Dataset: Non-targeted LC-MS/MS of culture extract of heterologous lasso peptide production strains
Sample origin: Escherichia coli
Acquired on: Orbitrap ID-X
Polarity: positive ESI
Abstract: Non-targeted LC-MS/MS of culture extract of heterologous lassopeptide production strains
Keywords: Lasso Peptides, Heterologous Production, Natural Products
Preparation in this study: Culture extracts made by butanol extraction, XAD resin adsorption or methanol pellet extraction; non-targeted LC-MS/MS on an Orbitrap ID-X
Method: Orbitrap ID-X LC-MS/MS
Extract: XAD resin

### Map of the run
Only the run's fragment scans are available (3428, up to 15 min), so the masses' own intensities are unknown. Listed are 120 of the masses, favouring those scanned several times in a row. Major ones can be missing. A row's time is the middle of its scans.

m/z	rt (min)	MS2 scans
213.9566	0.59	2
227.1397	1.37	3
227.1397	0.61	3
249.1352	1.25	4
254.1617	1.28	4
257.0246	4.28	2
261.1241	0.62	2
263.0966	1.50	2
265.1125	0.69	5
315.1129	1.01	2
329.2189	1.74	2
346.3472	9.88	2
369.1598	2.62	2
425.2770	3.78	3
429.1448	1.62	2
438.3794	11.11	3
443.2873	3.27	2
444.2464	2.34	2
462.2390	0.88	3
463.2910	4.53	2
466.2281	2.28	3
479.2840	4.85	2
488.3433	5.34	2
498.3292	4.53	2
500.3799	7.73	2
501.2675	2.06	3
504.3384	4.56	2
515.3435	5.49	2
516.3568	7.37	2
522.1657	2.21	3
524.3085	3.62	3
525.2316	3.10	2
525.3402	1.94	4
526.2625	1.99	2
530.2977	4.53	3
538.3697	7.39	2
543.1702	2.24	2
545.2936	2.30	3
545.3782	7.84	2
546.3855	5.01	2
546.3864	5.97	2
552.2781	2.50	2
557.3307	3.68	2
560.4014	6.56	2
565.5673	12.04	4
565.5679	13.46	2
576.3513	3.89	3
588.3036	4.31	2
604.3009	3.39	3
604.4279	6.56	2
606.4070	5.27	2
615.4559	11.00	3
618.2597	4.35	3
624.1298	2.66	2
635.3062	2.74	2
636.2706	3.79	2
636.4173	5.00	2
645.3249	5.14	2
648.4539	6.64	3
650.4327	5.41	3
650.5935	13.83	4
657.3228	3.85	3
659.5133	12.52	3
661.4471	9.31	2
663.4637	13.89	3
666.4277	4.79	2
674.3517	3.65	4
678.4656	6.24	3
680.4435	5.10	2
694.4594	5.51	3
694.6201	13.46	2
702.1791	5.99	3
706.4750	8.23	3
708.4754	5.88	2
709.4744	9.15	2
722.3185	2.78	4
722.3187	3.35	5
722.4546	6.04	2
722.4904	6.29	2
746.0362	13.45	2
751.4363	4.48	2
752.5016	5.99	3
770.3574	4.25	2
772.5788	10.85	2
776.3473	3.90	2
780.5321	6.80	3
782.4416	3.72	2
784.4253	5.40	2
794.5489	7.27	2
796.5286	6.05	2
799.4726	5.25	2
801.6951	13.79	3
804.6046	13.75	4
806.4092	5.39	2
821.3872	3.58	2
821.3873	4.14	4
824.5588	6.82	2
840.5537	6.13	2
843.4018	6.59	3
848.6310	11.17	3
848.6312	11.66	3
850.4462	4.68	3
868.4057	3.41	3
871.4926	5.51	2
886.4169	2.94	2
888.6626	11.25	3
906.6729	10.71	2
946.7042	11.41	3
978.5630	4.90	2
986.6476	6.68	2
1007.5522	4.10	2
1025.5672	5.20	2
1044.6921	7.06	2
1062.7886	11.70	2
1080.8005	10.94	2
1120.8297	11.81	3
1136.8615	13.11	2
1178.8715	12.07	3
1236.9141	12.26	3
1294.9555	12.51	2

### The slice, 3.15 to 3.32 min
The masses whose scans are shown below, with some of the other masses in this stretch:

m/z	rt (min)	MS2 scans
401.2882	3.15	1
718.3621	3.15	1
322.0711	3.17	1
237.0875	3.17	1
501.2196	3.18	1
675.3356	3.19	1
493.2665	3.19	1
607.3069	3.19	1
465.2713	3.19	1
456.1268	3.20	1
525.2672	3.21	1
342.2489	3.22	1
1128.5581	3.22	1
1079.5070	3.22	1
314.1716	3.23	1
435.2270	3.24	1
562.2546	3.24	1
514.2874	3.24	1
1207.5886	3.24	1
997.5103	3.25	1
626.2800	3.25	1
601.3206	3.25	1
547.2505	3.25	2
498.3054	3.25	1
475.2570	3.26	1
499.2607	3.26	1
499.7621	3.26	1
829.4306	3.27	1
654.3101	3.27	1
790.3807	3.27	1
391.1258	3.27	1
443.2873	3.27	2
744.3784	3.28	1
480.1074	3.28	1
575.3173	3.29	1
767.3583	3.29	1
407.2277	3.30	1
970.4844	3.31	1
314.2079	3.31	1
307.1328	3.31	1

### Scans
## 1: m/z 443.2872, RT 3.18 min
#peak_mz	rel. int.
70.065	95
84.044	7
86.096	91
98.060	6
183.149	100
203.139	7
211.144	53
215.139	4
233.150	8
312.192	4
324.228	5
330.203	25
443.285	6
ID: C21H39N4O6+; most likely C21H38N4O6 as [M+H]+. No structure assigned. (p = 0.98). Class: Polypeptides.
Chance of each structure for C21H38N4O6 [M+H]+: CCC(C)C(N)C(=O)N1CCCC1C(=O)NC(C(=O)NC(C(=O)O)C(C)O)C(C)CC (in silico): 0.06; CCC(C)C(N)C(=O)N1CCCC1C(=O)NC(CC(C)C)C(=O)NC(C(=O)O)C(C)O (in silico): 0.04; none of these: 0.90
Peak assignments: 443.285 C21H39N4O6+ precursor; 330.203 C15H28N3O5+ (C6H11NO lost); 324.228 C17H30N3O3+ (C4H9NO3 lost); 312.192 C15H26N3O4+ (C6H13NO2 lost); 233.150 C10H21N2O4+; 215.139 C10H19N2O3+; 211.144 C11H19N2O2+; 203.139 C9H19N2O3+; 183.149 C10H19N2O+; 98.060 C5H8NO+; 86.096 C5H12N+; 84.044 C4H6NO+; 70.065 C4H8N+

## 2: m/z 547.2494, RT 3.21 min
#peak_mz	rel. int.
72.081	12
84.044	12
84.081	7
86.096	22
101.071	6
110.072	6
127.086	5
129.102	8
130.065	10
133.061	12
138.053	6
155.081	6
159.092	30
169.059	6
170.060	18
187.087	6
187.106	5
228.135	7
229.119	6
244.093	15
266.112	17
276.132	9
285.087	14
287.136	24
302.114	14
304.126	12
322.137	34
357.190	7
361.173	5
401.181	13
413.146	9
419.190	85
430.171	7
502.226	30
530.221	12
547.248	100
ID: Formula only (level 4): C20H34N8O10, [M+H]+.
Peak assignments: 547.248 C20H35N8O10+ precursor; 530.221 C20H32N7O10+ (NH3 lost); 502.226 C19H32N7O9+ (CH3NO lost); 285.087 C15H13N2O4+; 244.093 C9H14N3O5+; 229.119 C10H17N2O4+; 228.135 C10H18N3O3+; 187.087 C11H11N2O+; 170.060 C11H8NO+; 159.092 C10H11N2+; 155.081 C7H11N2O2+; 133.061 C4H9N2O3+; 130.065 C9H8N+; 129.102 C6H13N2O+; 127.086 C6H11N2O+; 110.072 C5H8N3+; 101.071 C4H9N2O+; 86.096 C5H12N+; 84.081 C5H10N+; 84.044 C4H6NO+; 72.081 C4H10N+

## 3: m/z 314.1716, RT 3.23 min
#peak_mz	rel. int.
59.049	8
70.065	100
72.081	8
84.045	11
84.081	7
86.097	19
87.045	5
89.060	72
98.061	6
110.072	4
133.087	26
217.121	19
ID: Tentative composition C14H24N3O5+. This spectrum alone may not be enough to confirm it. (p = 0.53).
Peak assignments: 217.121 C12H15N3O+•; 110.072 C5H8N3+; 98.061 C5H8NO+; 89.060 C4H9O2+; 87.045 C4H7O2+; 86.097 C5H12N+; 84.081 C5H10N+; 84.045 C4H6NO+; 72.081 C4H10N+; 70.065 C4H8N+; 59.049 C3H7O+

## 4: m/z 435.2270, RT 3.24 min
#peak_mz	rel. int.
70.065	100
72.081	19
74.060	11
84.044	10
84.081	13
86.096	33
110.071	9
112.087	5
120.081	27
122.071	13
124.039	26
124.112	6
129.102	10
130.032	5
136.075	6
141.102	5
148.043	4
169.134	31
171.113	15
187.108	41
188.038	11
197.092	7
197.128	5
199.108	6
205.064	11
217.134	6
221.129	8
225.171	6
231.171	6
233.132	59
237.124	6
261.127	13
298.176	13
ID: Tentative composition C18H35N4O6S+. Another ion of the same compound would help confirm this. (p = 0.62).
Peak assignments: 298.176 C14H24N3O4+ (C4H11NO2S lost); 261.127 C11H21N2O3S+ (C7H14N2O3 lost); 237.124 C12H17N2O3+; 231.171 C11H23N2O3+; 225.171 C11H21N4O+; 221.129 C12H17N2O2+; 217.134 C13H17N2O+; 199.108 C9H15N2O3+; 197.128 C10H17N2O2+; 197.092 C9H13N2O3+; 188.038 C7H10NO3S+; 187.108 C8H15N2O3+; 171.113 C8H15N2O2+; 169.134 C9H17N2O+; 148.043 C5H10NO2S+; 141.102 C7H13N2O+; 136.075 C8H10NO+; 130.032 C5H8NOS+; 129.102 C6H13N2O+; 124.112 C8H14N+; 124.039 C6H6NO2+; 122.071 C6H8N3+; 120.081 C8H10N+; 112.087 C5H10N3+; 110.071 C5H8N3+; 86.096 C5H12N+; 84.081 C5H10N+; 84.044 C4H6NO+; 74.060 C3H8NO+; 72.081 C4H10N+; 70.065 C4H8N+

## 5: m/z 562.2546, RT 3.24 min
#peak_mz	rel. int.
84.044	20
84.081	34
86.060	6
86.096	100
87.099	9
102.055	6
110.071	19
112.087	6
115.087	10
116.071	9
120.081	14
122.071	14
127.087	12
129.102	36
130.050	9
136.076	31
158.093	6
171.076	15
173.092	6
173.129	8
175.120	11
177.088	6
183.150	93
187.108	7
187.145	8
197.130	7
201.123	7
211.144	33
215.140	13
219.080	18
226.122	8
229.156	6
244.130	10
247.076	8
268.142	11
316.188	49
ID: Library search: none. No formula scored well. Fragments with one fitting formula: 173.092 C7H13N2O3+, 171.076 C7H11N2O3+, 158.093 C6H12N3O2+, 136.076 C8H10NO+, 130.050 C5H8NO3+, 129.102 C6H13N2O+, 127.087 C6H11N2O+, 122.071 C6H8N3+, 120.081 C8H10N+, 115.087 C5H11N2O+, 110.071 C5H8N3+, 102.055 C4H8NO2+, 86.096 C5H12N+, 86.060 C4H8NO+, 84.081 C5H10N+, 84.044 C4H6NO+.

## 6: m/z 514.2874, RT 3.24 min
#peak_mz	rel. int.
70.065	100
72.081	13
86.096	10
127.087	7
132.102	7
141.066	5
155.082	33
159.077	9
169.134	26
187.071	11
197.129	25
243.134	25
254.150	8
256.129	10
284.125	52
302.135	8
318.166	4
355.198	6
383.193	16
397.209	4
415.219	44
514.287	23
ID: C23H40N5O8+; most likely C23H39N5O8 as [M+H]+. No structure assigned. (p = 0.98).
Chance of each structure for C23H39N5O8 [M+H]+: CC(C)CC(NC(=O)C(CCC(=O)O)NC(=O)CNC(=O)C1CCCN1C(=O)C(N)C(C)C)C(=O)O (in silico): 0.09; CCC(C)C(NC(=O)C(CCC(=O)O)NC(=O)CNC(=O)C1CCCN1C(=O)C(N)C(C)C)C(=O)O (in silico): 0.04; none of these: 0.87
Peak assignments: 514.287 C23H40N5O8+ precursor; 415.219 C18H31N4O7+ (C5H9NO lost); 397.209 C18H29N4O6+ (C5H11NO2 lost); 383.193 C17H27N4O6+ (C6H13NO2 lost); 355.198 C16H27N4O5+ (C7H13NO3 lost); 318.166 C13H24N3O6+ (C10H16N2O2 lost); 302.135 C12H20N3O6+; 284.125 C12H18N3O5+; 256.129 C11H18N3O4+; 254.150 C12H20N3O3+; 243.134 C11H19N2O4+; 197.129 C10H17N2O2+; 187.071 C7H11N2O4+; 169.134 C9H17N2O+; 159.077 C6H11N2O3+; 155.082 C7H11N2O2+; 141.066 C6H9N2O2+; 132.102 C6H14NO2+; 127.087 C6H11N2O+; 86.096 C5H12N+; 72.081 C4H10N+; 70.065 C4H8N+

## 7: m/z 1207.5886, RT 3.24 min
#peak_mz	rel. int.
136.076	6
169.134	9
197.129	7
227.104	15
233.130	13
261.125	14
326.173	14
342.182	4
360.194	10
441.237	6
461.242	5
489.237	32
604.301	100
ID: The ion is C58H83N10O18+. Some main peaks are unassigned, so the spectrum may be mixed.

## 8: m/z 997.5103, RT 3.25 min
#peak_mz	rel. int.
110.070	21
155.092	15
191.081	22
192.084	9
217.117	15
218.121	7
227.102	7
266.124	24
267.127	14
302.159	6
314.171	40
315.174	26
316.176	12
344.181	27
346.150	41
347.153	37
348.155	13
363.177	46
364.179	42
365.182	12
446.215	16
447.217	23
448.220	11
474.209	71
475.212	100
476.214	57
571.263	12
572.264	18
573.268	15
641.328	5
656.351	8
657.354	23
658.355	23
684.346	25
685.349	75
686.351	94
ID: Tentative composition C46H69N12O13+. A better scan would help confirm this. (p = 0.72).
Peak assignments: 572.264 C18H38N9O12+; 364.179 C8H26N7O9+; 314.171 C14H24N3O5+; 302.159 C14H24NO6+; 227.102 C10H15N2O4+; 110.070 C5H8N3+

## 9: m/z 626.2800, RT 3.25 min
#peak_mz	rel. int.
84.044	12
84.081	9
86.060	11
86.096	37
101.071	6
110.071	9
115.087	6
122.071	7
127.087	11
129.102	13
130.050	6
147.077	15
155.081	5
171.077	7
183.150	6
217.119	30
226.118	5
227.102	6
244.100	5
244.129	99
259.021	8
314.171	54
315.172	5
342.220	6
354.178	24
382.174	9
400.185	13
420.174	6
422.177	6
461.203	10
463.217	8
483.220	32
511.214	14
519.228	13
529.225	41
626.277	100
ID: Tentatively beta-casochemotide-1, CC(C)C(NC(=O)C1CCCN1C(=O)C(N)Cc1ccc(O)cc1)C(=O)NC(CCC(=O)O)C(=O)N1CCCC1C(=O)O or a related isomer (C29H41N5O9, [M+Na]+). (p = 0.60). Class: Polypeptides. A better scan would help confirm this.
Peak assignments: 626.277 C29H41N5NaO9+ precursor; 519.228 C22H34N5NaO8+•; 483.220 C23H32N4NaO6+ (C6H9NO3 lost); 382.174 C19H25N3NaO4+; 314.171 C14H24N3O5+; 259.021 C11H8NaO6+; 244.129 C10H18N3O4+; 227.102 C10H15N2O4+; 217.119 C9H17N2O4+; 183.150 C10H19N2O+; 171.077 C7H11N2O3+; 155.081 C7H11N2O2+; 147.077 C5H11N2O3+; 130.050 C5H8NO3+; 129.102 C6H13N2O+; 127.087 C6H11N2O+; 122.071 C6H8N3+; 115.087 C5H11N2O+; 110.071 C5H8N3+; 101.071 C4H9N2O+; 86.096 C5H12N+; 86.060 C4H8NO+; 84.081 C5H10N+; 84.044 C4H6NO+

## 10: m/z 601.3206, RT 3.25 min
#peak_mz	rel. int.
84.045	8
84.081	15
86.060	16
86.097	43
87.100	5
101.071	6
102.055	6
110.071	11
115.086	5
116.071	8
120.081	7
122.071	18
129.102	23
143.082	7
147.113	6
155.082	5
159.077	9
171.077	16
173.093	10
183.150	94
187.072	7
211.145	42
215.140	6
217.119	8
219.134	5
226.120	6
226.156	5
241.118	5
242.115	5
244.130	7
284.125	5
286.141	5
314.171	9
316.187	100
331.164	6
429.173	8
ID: C26H45N6O10+; most likely C26H44N6O10 as [M+H]+. No structure assigned. (p = 0.97).
Peak assignments: 429.173 C16H25N6O8+ (C10H20O2 lost); 316.187 C14H26N3O5+; 314.171 C14H24N3O5+; 284.125 C12H18N3O5+; 244.130 C10H18N3O4+; 242.115 C10H16N3O4+; 241.118 C11H17N2O4+; 226.156 C11H20N3O2+; 219.134 C9H19N2O4+; 217.119 C9H17N2O4+; 215.140 C10H19N2O3+; 211.145 C11H19N2O2+; 187.072 C7H11N2O4+; 183.150 C10H19N2O+; 173.093 C7H13N2O3+; 171.077 C7H11N2O3+; 159.077 C6H11N2O3+; 155.082 C7H11N2O2+; 147.113 C6H15N2O2+; 143.082 C6H11N2O2+; 129.102 C6H13N2O+; 122.071 C6H8N3+; 120.081 C8H10N+; 116.071 C5H10NO2+; 115.086 C5H11N2O+; 110.071 C5H8N3+; 102.055 C4H8NO2+; 101.071 C4H9N2O+; 86.097 C5H12N+; 86.060 C4H8NO+; 84.081 C5H10N+; 84.045 C4H6NO+

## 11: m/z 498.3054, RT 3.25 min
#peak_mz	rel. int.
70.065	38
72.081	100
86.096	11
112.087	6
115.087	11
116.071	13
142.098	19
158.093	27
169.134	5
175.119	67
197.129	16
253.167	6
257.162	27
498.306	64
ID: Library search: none. No formula scored well. Fragments with one fitting formula: 158.093 C6H12N3O2+, 142.098 C6H12N3O+, 116.071 C5H10NO2+, 115.087 C5H11N2O+, 112.087 C5H10N3+, 86.096 C5H12N+, 72.081 C4H10N+, 70.065 C4H8N+.

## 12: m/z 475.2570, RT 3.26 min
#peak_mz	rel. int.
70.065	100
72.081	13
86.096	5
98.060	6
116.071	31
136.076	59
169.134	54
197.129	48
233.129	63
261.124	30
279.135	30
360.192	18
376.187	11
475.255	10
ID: C24H35N4O6+; most likely C24H34N4O6 as [M+H]+. No structure assigned. (p = 1.00). Class: Polypeptides.
Chance of each structure for C24H34N4O6 [M+H]+: CC(C)C(N)C(=O)N1CCCC1C(=O)NC(Cc1ccc(O)cc1)C(=O)N1CCCC1C(=O)O (in silico): 0.22; none of these: 0.78
Peak assignments: 475.255 C24H35N4O6+ precursor; 376.187 C19H26N3O5+ (C5H9NO lost); 360.192 C19H26N3O4+ (C5H9NO2 lost); 279.135 C14H19N2O4+ (C10H16N2O2 lost); 261.124 C14H17N2O3+; 233.129 C13H17N2O2+; 197.129 C10H17N2O2+; 169.134 C9H17N2O+; 136.076 C8H10NO+; 116.071 C5H10NO2+; 98.060 C5H8NO+; 86.096 C5H12N+; 72.081 C4H10N+; 70.065 C4H8N+

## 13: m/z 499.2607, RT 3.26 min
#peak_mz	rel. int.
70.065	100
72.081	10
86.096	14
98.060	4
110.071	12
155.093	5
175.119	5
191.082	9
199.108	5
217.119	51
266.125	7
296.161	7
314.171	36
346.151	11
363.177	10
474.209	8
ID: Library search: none. No formula scored well. Fragments with one fitting formula: 110.071 C5H8N3+, 86.096 C5H12N+, 72.081 C4H10N+, 70.065 C4H8N+.

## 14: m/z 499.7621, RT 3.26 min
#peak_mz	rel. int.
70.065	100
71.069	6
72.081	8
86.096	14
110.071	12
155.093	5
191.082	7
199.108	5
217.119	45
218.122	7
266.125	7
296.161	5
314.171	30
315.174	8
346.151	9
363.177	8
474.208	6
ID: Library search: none. No formula scored well. Fragments with one fitting formula: 110.071 C5H8N3+, 86.096 C5H12N+, 72.081 C4H10N+, 70.065 C4H8N+.

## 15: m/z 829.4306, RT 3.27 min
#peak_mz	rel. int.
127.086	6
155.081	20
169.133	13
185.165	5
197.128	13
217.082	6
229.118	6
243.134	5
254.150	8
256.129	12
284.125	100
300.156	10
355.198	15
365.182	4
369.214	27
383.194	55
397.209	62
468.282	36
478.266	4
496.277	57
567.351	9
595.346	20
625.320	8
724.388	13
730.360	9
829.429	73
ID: Tentative composition C36H61N8O14+. (p = 0.64).
Peak assignments: 829.429 C36H61N8O14+ precursor; 730.360 C31H52N7O13+ (C5H9NO lost); 724.388 C33H54N7O11+ (C3H7NO3 lost); 256.129 C11H18N3O4+; 254.150 C12H20N3O3+; 243.134 C11H19N2O4+; 229.118 C10H17N2O4+; 217.082 C8H13N2O5+; 197.128 C10H17N2O2+; 185.165 C10H21N2O+; 169.133 C9H17N2O+; 155.081 C7H11N2O2+; 127.086 C6H11N2O+

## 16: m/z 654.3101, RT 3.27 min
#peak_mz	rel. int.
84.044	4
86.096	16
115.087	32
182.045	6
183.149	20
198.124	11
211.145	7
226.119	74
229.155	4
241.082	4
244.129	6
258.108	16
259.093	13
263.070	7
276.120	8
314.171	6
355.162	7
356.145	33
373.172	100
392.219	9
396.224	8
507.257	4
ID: C28H44N7O11+; most likely C28H43N7O11 as [M+H]+. No structure assigned. (p = 0.83). Class: Polypeptides.
Peak assignments: 392.219 C20H30N3O5+; 356.145 C15H22N3O7+; 314.171 C14H24N3O5+; 263.070 C17H11O3+; 259.093 C10H15N2O6+; 258.108 C10H16N3O5+; 244.129 C10H18N3O4+; 229.155 C11H21N2O3+; 226.119 C10H16N3O3+; 211.145 C11H19N2O2+; 198.124 C9H16N3O2+; 183.149 C10H19N2O+; 182.045 C8H8NO4+; 115.087 C5H11N2O+; 86.096 C5H12N+; 84.044 C4H6NO+

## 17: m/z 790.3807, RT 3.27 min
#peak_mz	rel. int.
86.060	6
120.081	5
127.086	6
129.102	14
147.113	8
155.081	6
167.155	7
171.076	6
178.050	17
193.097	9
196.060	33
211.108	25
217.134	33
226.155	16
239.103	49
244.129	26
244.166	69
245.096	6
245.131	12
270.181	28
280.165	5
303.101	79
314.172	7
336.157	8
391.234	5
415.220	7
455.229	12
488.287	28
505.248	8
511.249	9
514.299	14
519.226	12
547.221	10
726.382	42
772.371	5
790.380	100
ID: Tentative composition C37H56N7O10S+. (p = 0.59).
Peak assignments: 790.380 C37H56N7O10S+ precursor; 772.371 C37H54N7O9S+ (H2O lost); 726.382 C36H52N7O9+ (CH4OS lost); 547.221 C26H35N4O7S+; 280.165 C14H22N3O3+; 270.181 C13H24N3O3+; 244.166 C11H22N3O3+; 244.129 C10H18N3O4+; 239.103 C11H15N2O4+; 226.155 C11H20N3O2+; 217.134 C13H17N2O+; 211.108 C10H15N2O3+; 193.097 C10H13N2O2+; 171.076 C7H11N2O3+; 167.155 C10H19N2+; 155.081 C7H11N2O2+; 147.113 C6H15N2O2+; 129.102 C6H13N2O+; 127.086 C6H11N2O+; 120.081 C8H10N+; 86.060 C4H8NO+

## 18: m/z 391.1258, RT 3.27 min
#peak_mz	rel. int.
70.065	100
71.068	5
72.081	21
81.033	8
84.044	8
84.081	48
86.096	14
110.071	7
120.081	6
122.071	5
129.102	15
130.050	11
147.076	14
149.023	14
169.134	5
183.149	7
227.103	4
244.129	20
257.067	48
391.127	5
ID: C17H19N4O7+; most likely C17H18N4O7 as [M+H]+. No structure assigned. (p = 0.84). Class: Pteridines and derivatives.
Chance of each structure for C17H18N4O7 [M+H]+: O=c1[nH]c(=O)c2nc(-c3ccccc3)c(=O)n(CC(O)C(O)C(O)CO)c2[nH]1: 0.11; none of these: 0.89
Peak assignments: 391.127 C17H19N4O7+ precursor; 257.067 C12H9N4O3+ (C5H10O4 lost); 227.103 C10H15N2O4+ (C7H4N2O3 lost); 149.023 C8H5O3+; 147.076 C5H11N2O3+; 130.050 C5H8NO3+; 129.102 C6H13N2O+; 122.071 C6H8N3+; 120.081 C8H10N+; 110.071 C5H8N3+; 86.096 C5H12N+; 84.081 C5H10N+; 84.044 C4H6NO+; 81.033 C5H5O+; 72.081 C4H10N+; 70.065 C4H8N+

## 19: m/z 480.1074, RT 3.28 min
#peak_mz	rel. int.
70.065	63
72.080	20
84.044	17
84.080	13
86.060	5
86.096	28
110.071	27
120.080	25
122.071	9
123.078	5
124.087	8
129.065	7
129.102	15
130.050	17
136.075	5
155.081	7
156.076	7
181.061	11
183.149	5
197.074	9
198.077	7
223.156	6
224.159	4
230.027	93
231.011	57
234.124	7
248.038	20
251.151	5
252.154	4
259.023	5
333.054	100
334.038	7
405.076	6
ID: C20H22N3O9S+; most likely C20H21N3O9S as [M+H]+. No structure assigned. (p = 0.99).
Peak assignments: 405.076 C18H17N2O7S+ (C2H5NO2 lost); 334.038 C15H12NO6S+ (C5H10N2O3 lost); 333.054 C15H13N2O5S+ (C5H9NO4 lost); 248.038 C12H10NO3S+; 234.124 C12H16N3O2+; 231.011 C12H7O3S+; 230.027 C12H8NO2S+; 197.074 C9H13N2OS+; 181.061 C8H9N2O3+; 156.076 C6H10N3O2+; 155.081 C7H11N2O2+; 136.075 C8H10NO+; 130.050 C5H8NO3+; 129.102 C6H13N2O+; 129.065 C5H9N2O2+; 124.087 C6H10N3+; 122.071 C6H8N3+; 120.080 C8H10N+; 110.071 C5H8N3+; 86.096 C5H12N+; 86.060 C4H8NO+; 84.080 C5H10N+; 84.044 C4H6NO+; 72.080 C4H10N+; 70.065 C4H8N+

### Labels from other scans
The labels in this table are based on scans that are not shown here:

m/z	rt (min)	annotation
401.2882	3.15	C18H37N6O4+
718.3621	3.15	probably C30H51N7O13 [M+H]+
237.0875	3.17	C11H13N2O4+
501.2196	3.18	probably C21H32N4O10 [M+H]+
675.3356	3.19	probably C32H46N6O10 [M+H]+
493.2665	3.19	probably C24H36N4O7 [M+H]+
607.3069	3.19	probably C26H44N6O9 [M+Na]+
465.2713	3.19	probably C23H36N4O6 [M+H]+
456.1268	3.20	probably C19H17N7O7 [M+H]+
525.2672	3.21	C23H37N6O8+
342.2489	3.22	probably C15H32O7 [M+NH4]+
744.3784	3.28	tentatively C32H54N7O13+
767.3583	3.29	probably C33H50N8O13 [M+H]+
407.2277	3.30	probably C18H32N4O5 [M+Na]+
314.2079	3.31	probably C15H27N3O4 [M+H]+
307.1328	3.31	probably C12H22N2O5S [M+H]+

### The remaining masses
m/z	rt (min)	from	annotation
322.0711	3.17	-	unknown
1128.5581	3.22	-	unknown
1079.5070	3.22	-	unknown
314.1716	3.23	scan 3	tentatively C14H24N3O5+
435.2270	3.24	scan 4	tentatively C18H35N4O6S+
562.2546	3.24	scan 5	unknown
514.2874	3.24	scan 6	probably C23H39N5O8 [M+H]+
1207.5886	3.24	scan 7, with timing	probably [2M+H]+ of the molecule that gives 626.2800 (tentatively beta-casochemotide-1 or an isomer)
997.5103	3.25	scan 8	tentatively C46H69N12O13+
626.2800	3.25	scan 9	tentatively beta-casochemotide-1 or an isomer, C29H41N5O9 [M+Na]+
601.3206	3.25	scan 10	probably C26H44N6O10 [M+H]+
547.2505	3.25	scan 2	probably C20H34N8O10 [M+H]+
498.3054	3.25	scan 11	unknown
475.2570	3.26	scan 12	probably C24H34N4O6 [M+H]+
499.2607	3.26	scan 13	unknown
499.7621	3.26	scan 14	unknown
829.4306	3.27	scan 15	tentatively C36H61N8O14+
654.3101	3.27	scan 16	probably C28H43N7O11 [M+H]+
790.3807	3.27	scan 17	tentatively C37H56N7O10S+
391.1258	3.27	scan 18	probably C17H18N4O7 [M+H]+
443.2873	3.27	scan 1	probably C21H38N4O6 [M+H]+
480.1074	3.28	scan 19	probably C20H21N3O9S [M+H]+
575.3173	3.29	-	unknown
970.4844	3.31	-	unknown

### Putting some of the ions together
- At 3.25 min, 2 masses probably come from one molecule, tentatively beta-casochemotide-1 or an isomer (C29H41N5O9): 626.2800 [M+Na]+ and 1207.5886 [2M+H]+.